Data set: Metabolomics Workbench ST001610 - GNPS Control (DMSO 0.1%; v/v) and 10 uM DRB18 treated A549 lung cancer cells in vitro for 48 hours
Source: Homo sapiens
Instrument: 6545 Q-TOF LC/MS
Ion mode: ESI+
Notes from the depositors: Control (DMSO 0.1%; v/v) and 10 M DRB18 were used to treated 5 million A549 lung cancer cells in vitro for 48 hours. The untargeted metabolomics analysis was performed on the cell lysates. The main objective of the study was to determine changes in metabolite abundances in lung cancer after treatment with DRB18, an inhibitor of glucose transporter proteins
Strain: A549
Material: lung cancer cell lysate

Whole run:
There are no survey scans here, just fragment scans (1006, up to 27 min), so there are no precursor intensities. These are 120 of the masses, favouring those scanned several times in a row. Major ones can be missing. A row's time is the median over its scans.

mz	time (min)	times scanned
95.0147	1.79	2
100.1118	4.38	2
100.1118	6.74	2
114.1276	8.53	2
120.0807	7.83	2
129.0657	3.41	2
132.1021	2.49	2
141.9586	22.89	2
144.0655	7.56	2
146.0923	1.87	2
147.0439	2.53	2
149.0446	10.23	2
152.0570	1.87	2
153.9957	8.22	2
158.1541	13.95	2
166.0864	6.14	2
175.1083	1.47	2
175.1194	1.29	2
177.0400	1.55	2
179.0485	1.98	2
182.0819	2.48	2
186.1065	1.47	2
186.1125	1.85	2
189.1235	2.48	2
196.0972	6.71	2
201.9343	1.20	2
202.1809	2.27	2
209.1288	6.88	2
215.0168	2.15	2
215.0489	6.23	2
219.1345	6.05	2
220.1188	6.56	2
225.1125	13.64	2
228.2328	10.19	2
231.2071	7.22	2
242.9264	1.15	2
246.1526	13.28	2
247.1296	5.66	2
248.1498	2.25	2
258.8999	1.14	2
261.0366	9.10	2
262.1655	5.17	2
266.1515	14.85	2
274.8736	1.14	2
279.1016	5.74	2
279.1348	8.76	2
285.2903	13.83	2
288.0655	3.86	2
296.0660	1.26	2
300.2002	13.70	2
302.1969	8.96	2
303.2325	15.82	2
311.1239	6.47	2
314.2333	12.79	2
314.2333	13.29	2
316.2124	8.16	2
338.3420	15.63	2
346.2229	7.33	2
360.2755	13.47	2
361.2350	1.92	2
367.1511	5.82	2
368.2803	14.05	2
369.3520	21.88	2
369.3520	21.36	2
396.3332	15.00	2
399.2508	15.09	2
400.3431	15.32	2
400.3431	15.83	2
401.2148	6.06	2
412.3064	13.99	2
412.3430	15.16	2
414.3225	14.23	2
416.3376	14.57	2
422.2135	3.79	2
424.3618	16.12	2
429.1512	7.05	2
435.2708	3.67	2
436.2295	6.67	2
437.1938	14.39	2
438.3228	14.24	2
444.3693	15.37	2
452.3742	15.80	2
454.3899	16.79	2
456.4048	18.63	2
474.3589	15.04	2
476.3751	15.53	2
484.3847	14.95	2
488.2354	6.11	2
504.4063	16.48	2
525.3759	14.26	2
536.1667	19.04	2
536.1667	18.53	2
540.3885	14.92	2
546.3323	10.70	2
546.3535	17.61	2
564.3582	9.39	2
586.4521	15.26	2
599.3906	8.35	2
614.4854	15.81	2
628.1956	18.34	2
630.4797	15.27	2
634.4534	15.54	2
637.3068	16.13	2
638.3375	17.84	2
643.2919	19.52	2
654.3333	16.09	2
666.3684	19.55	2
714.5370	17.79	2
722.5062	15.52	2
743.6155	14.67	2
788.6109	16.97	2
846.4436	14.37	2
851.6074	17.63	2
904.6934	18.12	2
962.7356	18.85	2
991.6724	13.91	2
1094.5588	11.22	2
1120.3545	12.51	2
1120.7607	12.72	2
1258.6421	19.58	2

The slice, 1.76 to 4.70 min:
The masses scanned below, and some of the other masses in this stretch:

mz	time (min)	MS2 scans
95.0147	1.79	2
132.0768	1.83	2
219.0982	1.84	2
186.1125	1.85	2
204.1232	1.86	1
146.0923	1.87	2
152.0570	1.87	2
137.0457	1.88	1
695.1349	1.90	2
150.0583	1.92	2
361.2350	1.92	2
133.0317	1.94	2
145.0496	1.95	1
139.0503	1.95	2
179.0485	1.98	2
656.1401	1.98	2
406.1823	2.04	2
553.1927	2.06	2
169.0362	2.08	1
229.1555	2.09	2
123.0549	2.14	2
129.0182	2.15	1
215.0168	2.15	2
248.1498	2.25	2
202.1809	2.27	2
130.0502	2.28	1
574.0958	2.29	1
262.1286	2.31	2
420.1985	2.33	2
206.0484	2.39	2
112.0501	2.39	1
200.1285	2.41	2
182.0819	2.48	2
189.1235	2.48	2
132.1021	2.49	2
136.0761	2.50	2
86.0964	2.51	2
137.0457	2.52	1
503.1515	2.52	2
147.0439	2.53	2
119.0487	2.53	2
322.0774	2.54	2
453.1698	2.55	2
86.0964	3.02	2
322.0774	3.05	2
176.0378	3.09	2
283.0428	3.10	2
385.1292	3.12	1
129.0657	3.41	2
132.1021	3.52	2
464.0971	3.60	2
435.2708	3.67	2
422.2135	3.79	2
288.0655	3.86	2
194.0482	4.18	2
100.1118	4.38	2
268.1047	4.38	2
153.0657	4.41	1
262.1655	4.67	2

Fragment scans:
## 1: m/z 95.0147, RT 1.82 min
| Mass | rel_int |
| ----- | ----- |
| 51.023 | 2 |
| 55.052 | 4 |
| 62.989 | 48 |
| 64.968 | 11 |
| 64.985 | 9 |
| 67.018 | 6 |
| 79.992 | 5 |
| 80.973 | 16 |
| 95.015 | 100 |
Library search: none. No formula scored well. Losses from the precursor: CO to 67.018, CH4O to 62.989. Fragments with one fitting formula: 67.018 C4H3O+.

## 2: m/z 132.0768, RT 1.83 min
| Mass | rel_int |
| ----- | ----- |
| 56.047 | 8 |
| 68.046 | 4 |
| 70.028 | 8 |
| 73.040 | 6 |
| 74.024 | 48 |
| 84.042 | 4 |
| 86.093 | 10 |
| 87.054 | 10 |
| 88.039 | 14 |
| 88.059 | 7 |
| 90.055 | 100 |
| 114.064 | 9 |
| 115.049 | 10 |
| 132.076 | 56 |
Ion C4H10N3O2+, likely [M+H]+ of C4H9N3O2; structure open. (p = 0.92). Class: Carboxylic acids and derivatives. This scan alone may not settle the call.
Peak formulas, by exact mass: 70.028 C3H4NO+ (CH6N2O lost) | 73.040 C2H5N2O+ (C2H5NO lost) | 74.024 C2H4NO2+ (C2H6N2 lost) | 88.039 C3H6NO2+ (CH4N2 lost) | 90.055 C3H8NO2+ (CH2N2 lost) | 132.076 C4H10N3O2+ (precursor)
Ranked candidates for C4H9N3O2 [M+H]+: Creatine, CN(CC(=O)O)C(=N)N 33% | 2-carbamimidamidopropanoic acid, CC(NC(=N)N)C(=O)O 6% | none of these 61%

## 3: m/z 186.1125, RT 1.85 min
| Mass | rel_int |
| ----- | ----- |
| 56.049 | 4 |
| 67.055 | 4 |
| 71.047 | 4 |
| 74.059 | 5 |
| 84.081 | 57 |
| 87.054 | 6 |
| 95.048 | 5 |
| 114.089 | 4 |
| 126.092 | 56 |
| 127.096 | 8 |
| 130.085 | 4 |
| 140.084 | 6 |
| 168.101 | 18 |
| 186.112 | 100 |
Ion C9H16NO3+, likely [M+H]+ of C9H15NO3; structure open. (p = 0.80).
Peak formulas, by exact mass: 56.049 C3H6N+ | 67.055 C5H7+ | 74.059 C3H8NO+ | 84.081 C5H10N+ | 95.048 C6H7O+ (C3H9NO2 lost) | 126.092 C7H12NO+ (C2H4O2 lost) | 168.101 C9H14NO2+ (H2O lost) | 186.112 C9H16NO3+ (precursor)

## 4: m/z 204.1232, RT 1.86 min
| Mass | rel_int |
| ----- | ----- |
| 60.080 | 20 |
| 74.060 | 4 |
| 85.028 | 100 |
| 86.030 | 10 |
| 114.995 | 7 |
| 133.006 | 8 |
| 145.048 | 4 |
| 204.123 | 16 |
Ion formula probably C9H18NO4+. Another ion of the same compound would help confirm this. (p = 0.58).
Peak formulas, by exact mass: 60.080 C3H10N+ | 74.060 C3H8NO+ | 85.028 C4H5O2+ | 204.123 C9H18NO4+ (precursor)

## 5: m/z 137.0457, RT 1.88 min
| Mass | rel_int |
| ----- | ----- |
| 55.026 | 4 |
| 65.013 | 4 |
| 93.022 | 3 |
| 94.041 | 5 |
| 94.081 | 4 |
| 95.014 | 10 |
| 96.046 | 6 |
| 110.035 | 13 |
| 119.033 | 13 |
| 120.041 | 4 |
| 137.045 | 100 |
Ion C5H5N4O+, likely [M+H]+ of C5H4N4O; structure open.

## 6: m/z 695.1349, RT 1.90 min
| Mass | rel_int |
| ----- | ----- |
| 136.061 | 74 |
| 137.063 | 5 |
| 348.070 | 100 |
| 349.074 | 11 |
The ion is C20H29N10O14P2+. (p = 0.98). Class: Purine nucleotides.
Peak formulas, by exact mass: 136.061 C5H6N5+

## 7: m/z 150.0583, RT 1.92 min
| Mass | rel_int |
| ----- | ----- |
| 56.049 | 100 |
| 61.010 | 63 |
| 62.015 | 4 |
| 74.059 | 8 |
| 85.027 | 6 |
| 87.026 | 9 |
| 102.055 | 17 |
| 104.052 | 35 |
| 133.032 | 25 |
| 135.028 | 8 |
C5H11NO2S, seen as [M+H]+. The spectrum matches Methionine, CSCCC(N)C(=O)O (MSI level 2). Compound class: Carboxylic acids and derivatives.
Peak formulas, by exact mass: 56.049 C3H6N+ (C2H6O2S lost) | 61.010 C2H5S+ (C3H7NO2 lost) | 74.059 C3H8NO+ (C2H4OS lost) | 87.026 C4H7S+ (CH5NO2 lost) | 102.055 C4H8NO2+ (CH4S lost) | 104.052 C4H10NS+ (CH2O2 lost) | 133.032 C5H9O2S+ (NH3 lost)

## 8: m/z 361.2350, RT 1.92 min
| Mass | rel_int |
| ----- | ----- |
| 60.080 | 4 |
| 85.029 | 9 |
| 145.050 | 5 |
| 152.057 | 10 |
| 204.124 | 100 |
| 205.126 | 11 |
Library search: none. Formula candidates: C17H33N2O6+ 0.24. Fragments with one fitting formula: 85.029 C4H5O2+.

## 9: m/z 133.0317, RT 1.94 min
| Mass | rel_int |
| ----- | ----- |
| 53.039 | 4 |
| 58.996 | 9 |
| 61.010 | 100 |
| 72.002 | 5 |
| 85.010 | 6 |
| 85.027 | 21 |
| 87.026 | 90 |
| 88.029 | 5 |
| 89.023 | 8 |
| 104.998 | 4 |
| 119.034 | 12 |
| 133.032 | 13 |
Elutes with scan 7, and together they fit one molecule, C5H11NO2S, as [M+H]+ there and [M+H-NH3]+ here. That would make the ion C5H9O2S+.
Peak formulas, by exact mass: 53.039 C4H5+ (CH4O2S lost) | 58.996 C2H3S+ (C3H6O2 lost) | 61.010 C2H5S+ (C3H4O2 lost) | 85.010 C4H5S+ (CH4O2 lost) | 87.026 C4H7S+ (CH2O2 lost) | 133.032 C5H9O2S+ (precursor)
Ranked candidates for C5H8O2S [M+H]+: 3-methylsulfanyloxolan-2-one, CSC1CCOC1=O 42% | none of these 58%

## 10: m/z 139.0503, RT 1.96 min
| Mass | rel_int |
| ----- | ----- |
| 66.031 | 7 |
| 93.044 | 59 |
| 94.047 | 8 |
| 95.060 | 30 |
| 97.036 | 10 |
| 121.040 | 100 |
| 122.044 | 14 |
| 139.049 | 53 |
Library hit: Urocanic acid; C6H6N2O2; [M+H]+; O=C(O)C=Cc1c[nH]cn1. Class: Organoheterocyclic compounds > Azoles.
Peak formulas, by exact mass: 93.044 C5H5N2+ (CH2O2 lost) | 95.060 C5H7N2+ (CO2 lost) | 121.040 C6H5N2O+ (H2O lost) | 139.049 C6H7N2O2+ (precursor)

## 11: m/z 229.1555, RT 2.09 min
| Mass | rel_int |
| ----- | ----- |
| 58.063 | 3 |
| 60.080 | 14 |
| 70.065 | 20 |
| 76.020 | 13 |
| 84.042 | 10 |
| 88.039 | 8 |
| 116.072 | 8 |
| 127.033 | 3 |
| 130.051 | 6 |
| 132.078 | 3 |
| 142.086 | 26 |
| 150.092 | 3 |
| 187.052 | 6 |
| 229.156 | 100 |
Ion formula probably C11H21N2O3+. This scan alone may not settle the call.

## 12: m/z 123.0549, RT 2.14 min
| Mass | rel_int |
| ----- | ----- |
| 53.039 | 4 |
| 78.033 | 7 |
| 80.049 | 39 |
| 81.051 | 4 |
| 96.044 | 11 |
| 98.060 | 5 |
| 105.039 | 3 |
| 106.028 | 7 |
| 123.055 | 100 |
Likely Nicotinamide, NC(=O)c1cccnc1 (C6H6N2O, [M+H]+). (p = 0.88). Class: Pyridines and derivatives.
Peak formulas, by exact mass: 53.039 C4H5+ (C2H2N2O lost) | 78.033 C5H4N+ (CH3NO lost) | 80.049 C5H6N+ (HNCO lost) | 96.044 C5H6NO+ (HCN lost) | 106.028 C6H4NO+ (NH3 lost) | 123.055 C6H7N2O+ (precursor)
Ranked candidates for C6H6N2O [M+H]+: Nicotinamide, NC(=O)c1cccnc1 88% | none of these 12%

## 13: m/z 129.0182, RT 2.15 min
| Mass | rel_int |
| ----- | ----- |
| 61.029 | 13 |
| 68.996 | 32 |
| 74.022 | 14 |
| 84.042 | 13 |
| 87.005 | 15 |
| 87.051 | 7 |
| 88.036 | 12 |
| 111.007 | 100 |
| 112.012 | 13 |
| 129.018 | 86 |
Ion formula probably C5H5O4+. This spectrum alone may not be enough to confirm it. (p = 0.57).
Peak formulas, by exact mass: 68.996 C3HO2+ (C2H4O2 lost) | 111.007 C5H3O3+ (H2O lost) | 129.018 C5H5O4+ (precursor)

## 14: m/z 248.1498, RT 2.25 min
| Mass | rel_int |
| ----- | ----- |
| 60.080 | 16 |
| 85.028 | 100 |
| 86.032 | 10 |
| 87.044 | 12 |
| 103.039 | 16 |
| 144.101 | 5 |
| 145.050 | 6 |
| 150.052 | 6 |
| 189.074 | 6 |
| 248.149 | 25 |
CAR 4:0;O, C11H21NO5, [M+H]+; acylcarnitine by its class-specific fragments.
Peak formulas, by exact mass: 60.080 C3H10N+ | 85.028 C4H5O2+ | 87.044 C4H7O2+ | 103.039 C4H7O3+ | 145.050 C6H9O4+ | 248.149 C11H22NO5+ (precursor)

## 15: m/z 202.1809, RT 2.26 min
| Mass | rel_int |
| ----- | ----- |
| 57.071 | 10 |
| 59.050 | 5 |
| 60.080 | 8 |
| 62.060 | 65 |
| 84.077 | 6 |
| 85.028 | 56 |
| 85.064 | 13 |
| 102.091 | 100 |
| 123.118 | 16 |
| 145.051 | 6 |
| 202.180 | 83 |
[M+H]+ of C11H23NO2; a weak lead is 4-Hydroxy-1-(2-hydroxyethyl)-2,2,6,6-tetramethylpiperidine, CC1(C)CC(O)CC(C)(C)N1CCO or something close to it. (p = 0.62).
Peak formulas, by exact mass: 57.071 C4H9+ | 59.050 C3H7O+ | 60.080 C3H10N+ | 62.060 C2H8NO+ | 85.028 C4H5O2+ | 102.091 C5H12NO+ | 123.118 C9H15+ | 202.180 C11H24NO2+ (precursor)
Ranked candidates for C11H23NO2 [M+H]+: 4-Hydroxy-1-(2-hydroxyethyl)-2,2,6,6-tetramethylpiperidine, CC1(C)CC(O)CC(C)(C)N1CCO 42% | 1-(2-hydroxyethyl)-2,2,5,5-tetramethylpiperidin-4-ol, CC1(C)CN(CCO)C(C)(C)CC1O 9% | 1-hydroxy-2,2,6-trimethyl-6-propylpiperidin-4-ol, CCCC1(C)CC(O)CC(C)(C)N1O 4% | 1-(2-hydroxyethyl)-2,2,5,6-tetramethylpiperidin-4-ol, CC1C(O)CC(C)(C)N(CCO)C1C 3% | 1-(2-hydroxyethyl)-2,2,6,6-tetramethylpiperidin-3-ol, CC1(C)CCC(O)C(C)(C)N1CCO 3% | none of these 39%

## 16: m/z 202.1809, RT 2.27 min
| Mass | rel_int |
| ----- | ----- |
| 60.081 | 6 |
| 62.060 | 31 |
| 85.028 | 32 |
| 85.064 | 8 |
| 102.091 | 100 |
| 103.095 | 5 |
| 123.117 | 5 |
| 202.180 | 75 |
Formula C11H23NO2, ion [M+H]+. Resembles 4-Hydroxy-1-(2-hydroxyethyl)-2,2,6,6-tetramethylpiperidine (CC1(C)CC(O)CC(C)(C)N1CCO) but not peak for peak; possibly an isomer.
Peak formulas, by exact mass: 62.060 C2H8NO+ | 85.064 C5H9O+ | 102.091 C5H12NO+ | 123.117 C9H15+ | 202.180 C11H24NO2+ (precursor)

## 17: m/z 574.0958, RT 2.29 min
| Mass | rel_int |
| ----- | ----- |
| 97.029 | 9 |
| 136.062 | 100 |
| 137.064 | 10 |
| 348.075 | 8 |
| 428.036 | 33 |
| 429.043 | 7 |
Ion C16H26N5O14P2+, likely [M+H]+ of C16H25N5O14P2; structure open. (p = 0.97). Class: Purine nucleotides.
Peak formulas, by exact mass: 97.029 C5H5O2+ | 136.062 C5H6N5+ | 348.075 C13H20NO6P2+ | 428.036 C10H16N5O10P2+
Ranked candidates for C16H25N5O14P2 [M+H]+: CC1OC(OP(=O)(O)OP(=O)(O)OCC2OC(n3cnc4c(N)ncnc43)C(O)C2O)C(O)C(O)C1O 17% | CC(OP(=O)(OCC1OC(n2cnc3c(N)ncnc32)C(O)C1O)OP(=O)(O)O)C(O)C(O)C(O)C=O 4% | none of these 79%

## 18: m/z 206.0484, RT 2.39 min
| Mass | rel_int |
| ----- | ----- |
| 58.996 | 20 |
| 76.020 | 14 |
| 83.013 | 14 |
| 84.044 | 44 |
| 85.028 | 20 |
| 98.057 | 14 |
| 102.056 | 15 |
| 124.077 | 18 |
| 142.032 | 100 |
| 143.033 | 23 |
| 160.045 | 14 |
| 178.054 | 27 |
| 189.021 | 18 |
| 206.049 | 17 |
Ion formula probably C7H12NO4S+. (p = 0.75). Class: Carboxylic acids and derivatives.
Peak formulas, by exact mass: 58.996 C2H3S+ | 83.013 C4H3O2+ | 84.044 C4H6NO+ | 85.028 C4H5O2+ | 142.032 C6H8NOS+ (CH2O2 + H2O lost) | 178.054 C6H12NO3S+ (CO lost) | 189.021 C7H9O4S+ (NH3 lost) | 206.049 C7H12NO4S+ (precursor)

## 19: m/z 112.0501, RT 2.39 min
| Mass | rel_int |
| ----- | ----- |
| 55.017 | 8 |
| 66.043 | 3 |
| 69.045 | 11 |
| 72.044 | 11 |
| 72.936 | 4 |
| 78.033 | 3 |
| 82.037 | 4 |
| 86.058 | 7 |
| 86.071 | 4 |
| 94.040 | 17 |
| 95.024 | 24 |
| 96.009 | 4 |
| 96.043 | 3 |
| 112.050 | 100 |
Ion formula probably C4H6N3O+. (p = 0.69).
Peak formulas, by exact mass: 69.045 C3H5N2+ (HNCO lost) | 72.044 C3H6NO+ (CN2 lost) | 94.040 C4H4N3+ (H2O lost) | 95.024 C4H3N2O+ (NH3 lost) | 112.050 C4H6N3O+ (precursor)
Ranked candidates for C4H5N3O [M+H]+: Cytosine, N=c1ccnc(O)[nH]1 22% | none of these 78%

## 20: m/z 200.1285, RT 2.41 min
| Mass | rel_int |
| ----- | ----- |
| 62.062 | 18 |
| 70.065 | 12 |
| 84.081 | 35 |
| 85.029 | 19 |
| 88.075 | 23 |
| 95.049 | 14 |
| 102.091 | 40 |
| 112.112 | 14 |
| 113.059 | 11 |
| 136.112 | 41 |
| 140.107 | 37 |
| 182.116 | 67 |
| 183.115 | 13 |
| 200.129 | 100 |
The ion is C10H18NO3+. (p = 0.97).
Peak formulas, by exact mass: 70.065 C4H8N+ | 84.081 C5H10N+ | 85.029 C4H5O2+ | 88.075 C4H10NO+ | 95.049 C6H7O+ | 102.091 C5H12NO+ (C5H6O2 lost) | 112.112 C7H14N+ (C3H4O3 lost) | 113.059 C6H9O2+ (C4H9NO lost) | 136.112 C9H14N+ (CH2O2 + H2O lost) | 140.107 C8H14NO+ (C2H4O2 lost) | 182.116 C10H16NO2+ (H2O lost) | 200.129 C10H18NO3+ (precursor)

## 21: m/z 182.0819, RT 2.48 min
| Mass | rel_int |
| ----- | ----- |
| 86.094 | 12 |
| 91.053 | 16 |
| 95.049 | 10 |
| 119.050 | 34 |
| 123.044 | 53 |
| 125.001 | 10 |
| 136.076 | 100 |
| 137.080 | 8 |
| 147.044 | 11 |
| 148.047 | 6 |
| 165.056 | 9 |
Tyrosine, C9H11NO3, [M+H]+, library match (level 2). SMILES NC(Cc1ccc(O)cc1)C(=O)O. Compound class: Carboxylic acids and derivatives.
Peak formulas, by exact mass: 95.049 C6H7O+ (C3H5NO2 lost) | 119.050 C8H7O+ (CH5NO2 lost) | 123.044 C7H7O2+ (C2H5NO lost) | 136.076 C8H10NO+ (CH2O2 lost) | 147.044 C9H7O2+ (H2O + NH3 lost)

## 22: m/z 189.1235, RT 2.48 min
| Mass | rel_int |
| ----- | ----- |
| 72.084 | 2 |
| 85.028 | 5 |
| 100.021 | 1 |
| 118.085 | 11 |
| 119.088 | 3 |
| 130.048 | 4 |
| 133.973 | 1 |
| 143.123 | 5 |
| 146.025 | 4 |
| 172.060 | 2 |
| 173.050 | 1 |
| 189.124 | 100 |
Ion C8H17N2O3+, likely [M+H]+ of C8H16N2O3; structure open.

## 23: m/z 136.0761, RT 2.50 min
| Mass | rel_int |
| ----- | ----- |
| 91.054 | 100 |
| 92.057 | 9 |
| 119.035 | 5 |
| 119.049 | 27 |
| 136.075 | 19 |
The ion is C8H10NO+. (p = 1.00).
Peak formulas, by exact mass: 91.054 C7H7+ (CH3NO lost) | 119.049 C8H7O+ (NH3 lost) | 136.075 C8H10NO+ (precursor)

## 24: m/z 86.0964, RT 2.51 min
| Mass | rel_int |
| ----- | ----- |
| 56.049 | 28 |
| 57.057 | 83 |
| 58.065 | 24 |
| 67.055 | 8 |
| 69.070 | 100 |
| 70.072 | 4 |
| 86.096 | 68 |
The ion is C5H12N+. (p = 0.95).
Peak formulas, by exact mass: 56.049 C3H6N+ (C2H6 lost) | 58.065 C3H8N+ (C2H4 lost) | 69.070 C5H9+ (NH3 lost) | 86.096 C5H12N+ (precursor)

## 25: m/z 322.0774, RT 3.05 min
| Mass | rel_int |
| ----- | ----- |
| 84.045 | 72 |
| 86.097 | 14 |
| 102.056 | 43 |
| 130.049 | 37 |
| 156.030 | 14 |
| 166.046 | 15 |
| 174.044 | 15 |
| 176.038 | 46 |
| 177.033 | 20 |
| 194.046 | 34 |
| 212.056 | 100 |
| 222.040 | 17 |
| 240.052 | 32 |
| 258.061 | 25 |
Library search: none. No formula scored well. Fragments with one fitting formula: 86.097 C5H12N+, 84.045 C4H6NO+.

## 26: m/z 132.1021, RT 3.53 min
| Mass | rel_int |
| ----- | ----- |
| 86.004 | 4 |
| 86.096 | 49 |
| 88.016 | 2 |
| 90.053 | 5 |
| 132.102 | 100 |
Ion C6H14NO2+, likely [M+H]+ of C6H13NO2; structure open. (p = 0.99). Class: Carboxylic acids and derivatives.
Peak formulas, by exact mass: 86.096 C5H12N+ (CH2O2 lost) | 132.102 C6H14NO2+ (precursor)
Ranked candidates for C6H13NO2 [M+H]+: Leucine, CC(C)CC(N)C(=O)O 50% | 2-(propylamino)propanoic acid, CCCNC(C)C(=O)O 4% | 2-(propan-2-ylamino)propanoic acid, CC(C)NC(C)C(=O)O 4% | none of these 42%

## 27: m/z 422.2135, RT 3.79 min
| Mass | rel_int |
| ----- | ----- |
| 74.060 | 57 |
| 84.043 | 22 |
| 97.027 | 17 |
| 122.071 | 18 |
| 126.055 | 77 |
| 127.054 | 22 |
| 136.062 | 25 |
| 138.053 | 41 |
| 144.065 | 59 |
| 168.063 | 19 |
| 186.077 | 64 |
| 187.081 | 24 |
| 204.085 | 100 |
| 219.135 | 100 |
Ion C17H32N3O9+, likely [M+H]+ of C17H31N3O9; structure open. (p = 0.91). Class: Organooxygen compounds.
Peak formulas, by exact mass: 74.060 C3H8NO+ | 97.027 C3H3N3O+• | 122.071 C6H8N3+ | 126.055 C6H8NO2+ | 127.054 C10H7+ | 136.062 C7H8N2O+• | 144.065 C6H10NO3+ | 204.085 C8H14NO5+
Ranked candidates for C17H31N3O9 [M+H]+: CC(=O)NC1C(OC(C)C(N)C(=O)NC(C(=O)O)C(C)C)OC(CO)C(O)C1O (in silico) 17% | none of these 83%

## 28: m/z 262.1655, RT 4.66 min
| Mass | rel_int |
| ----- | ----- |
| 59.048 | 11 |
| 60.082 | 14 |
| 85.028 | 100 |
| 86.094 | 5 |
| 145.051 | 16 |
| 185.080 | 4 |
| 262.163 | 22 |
CAR 5:0;O, C12H23NO5, [M+H]+; acylcarnitine by its class-specific fragments. Only the carbons, unsaturation and extra oxygens of the chain are known.
Peak formulas, by exact mass: 59.048 C3H7O+ | 85.028 C4H5O2+ | 185.080 C9H13O4+ | 262.163 C12H24NO5+ (precursor)

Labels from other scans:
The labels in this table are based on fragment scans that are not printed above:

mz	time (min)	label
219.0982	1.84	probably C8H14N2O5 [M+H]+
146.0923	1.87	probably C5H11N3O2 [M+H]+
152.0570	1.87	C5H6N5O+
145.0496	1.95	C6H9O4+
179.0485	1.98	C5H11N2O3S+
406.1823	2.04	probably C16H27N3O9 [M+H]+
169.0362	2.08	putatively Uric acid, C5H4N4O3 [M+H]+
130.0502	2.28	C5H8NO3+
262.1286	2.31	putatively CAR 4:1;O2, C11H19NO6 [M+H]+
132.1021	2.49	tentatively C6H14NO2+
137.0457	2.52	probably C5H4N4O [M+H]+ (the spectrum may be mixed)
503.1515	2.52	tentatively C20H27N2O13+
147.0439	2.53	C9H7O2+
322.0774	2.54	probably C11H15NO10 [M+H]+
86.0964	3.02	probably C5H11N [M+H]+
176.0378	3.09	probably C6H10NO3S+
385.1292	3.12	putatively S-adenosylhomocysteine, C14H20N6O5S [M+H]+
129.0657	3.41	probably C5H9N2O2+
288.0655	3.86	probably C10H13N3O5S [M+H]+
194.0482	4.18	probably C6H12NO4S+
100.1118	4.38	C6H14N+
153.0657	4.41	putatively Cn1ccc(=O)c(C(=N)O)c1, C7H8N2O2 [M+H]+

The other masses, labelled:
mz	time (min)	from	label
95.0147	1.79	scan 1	no label
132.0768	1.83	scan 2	probably C4H9N3O2 [M+H]+
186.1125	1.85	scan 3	probably C9H15NO3 [M+H]+
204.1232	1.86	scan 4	tentatively C9H18NO4+
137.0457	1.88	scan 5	probably C5H4N4O [M+H]+
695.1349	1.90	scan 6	C20H29N10O14P2+
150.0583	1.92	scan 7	putatively Methionine, C5H11NO2S [M+H]+
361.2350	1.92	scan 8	no label
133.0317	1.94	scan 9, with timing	probably [M+H-NH3]+ of the molecule that gives 150.0583 (putatively Methionine)
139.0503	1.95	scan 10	putatively Urocanic acid, C6H6N2O2 [M+H]+
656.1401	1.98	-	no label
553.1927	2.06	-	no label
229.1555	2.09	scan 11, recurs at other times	tentatively C11H21N2O3+ (perhaps background, or a peak's tail)
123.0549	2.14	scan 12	likely Nicotinamide, C6H6N2O [M+H]+
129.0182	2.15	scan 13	tentatively C5H5O4+
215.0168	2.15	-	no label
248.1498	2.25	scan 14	CAR 4:0;O, C11H21NO5 [M+H]+
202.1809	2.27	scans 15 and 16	tentatively 4-Hydroxy-1-(2-hydroxyethyl)-2,2,6,6-tetramethylpiperidine or an isomer, C11H23NO2 [M+H]+, usually a lab contaminant
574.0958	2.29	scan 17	probably C16H25N5O14P2 [M+H]+
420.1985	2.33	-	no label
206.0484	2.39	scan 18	tentatively C7H12NO4S+
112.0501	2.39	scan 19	tentatively C4H6N3O+
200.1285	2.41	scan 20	C10H18NO3+
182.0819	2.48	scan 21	putatively Tyrosine, C9H11NO3 [M+H]+
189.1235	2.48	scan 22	probably C8H16N2O3 [M+H]+
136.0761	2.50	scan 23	C8H10NO+
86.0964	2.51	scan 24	C5H12N+
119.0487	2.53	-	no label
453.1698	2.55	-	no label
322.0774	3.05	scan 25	no label
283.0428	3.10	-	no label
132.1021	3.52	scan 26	probably C6H13NO2 [M+H]+
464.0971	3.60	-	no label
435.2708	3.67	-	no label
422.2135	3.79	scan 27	probably C17H31N3O9 [M+H]+
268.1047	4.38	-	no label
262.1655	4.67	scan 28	CAR 5:0;O, C12H23NO5 [M+H]+

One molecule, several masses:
- At 1.92 min, 2 masses probably come from one molecule, putatively Methionine (C5H11NO2S): 150.0583 [M+H]+ and 133.0317 [M+H-NH3]+.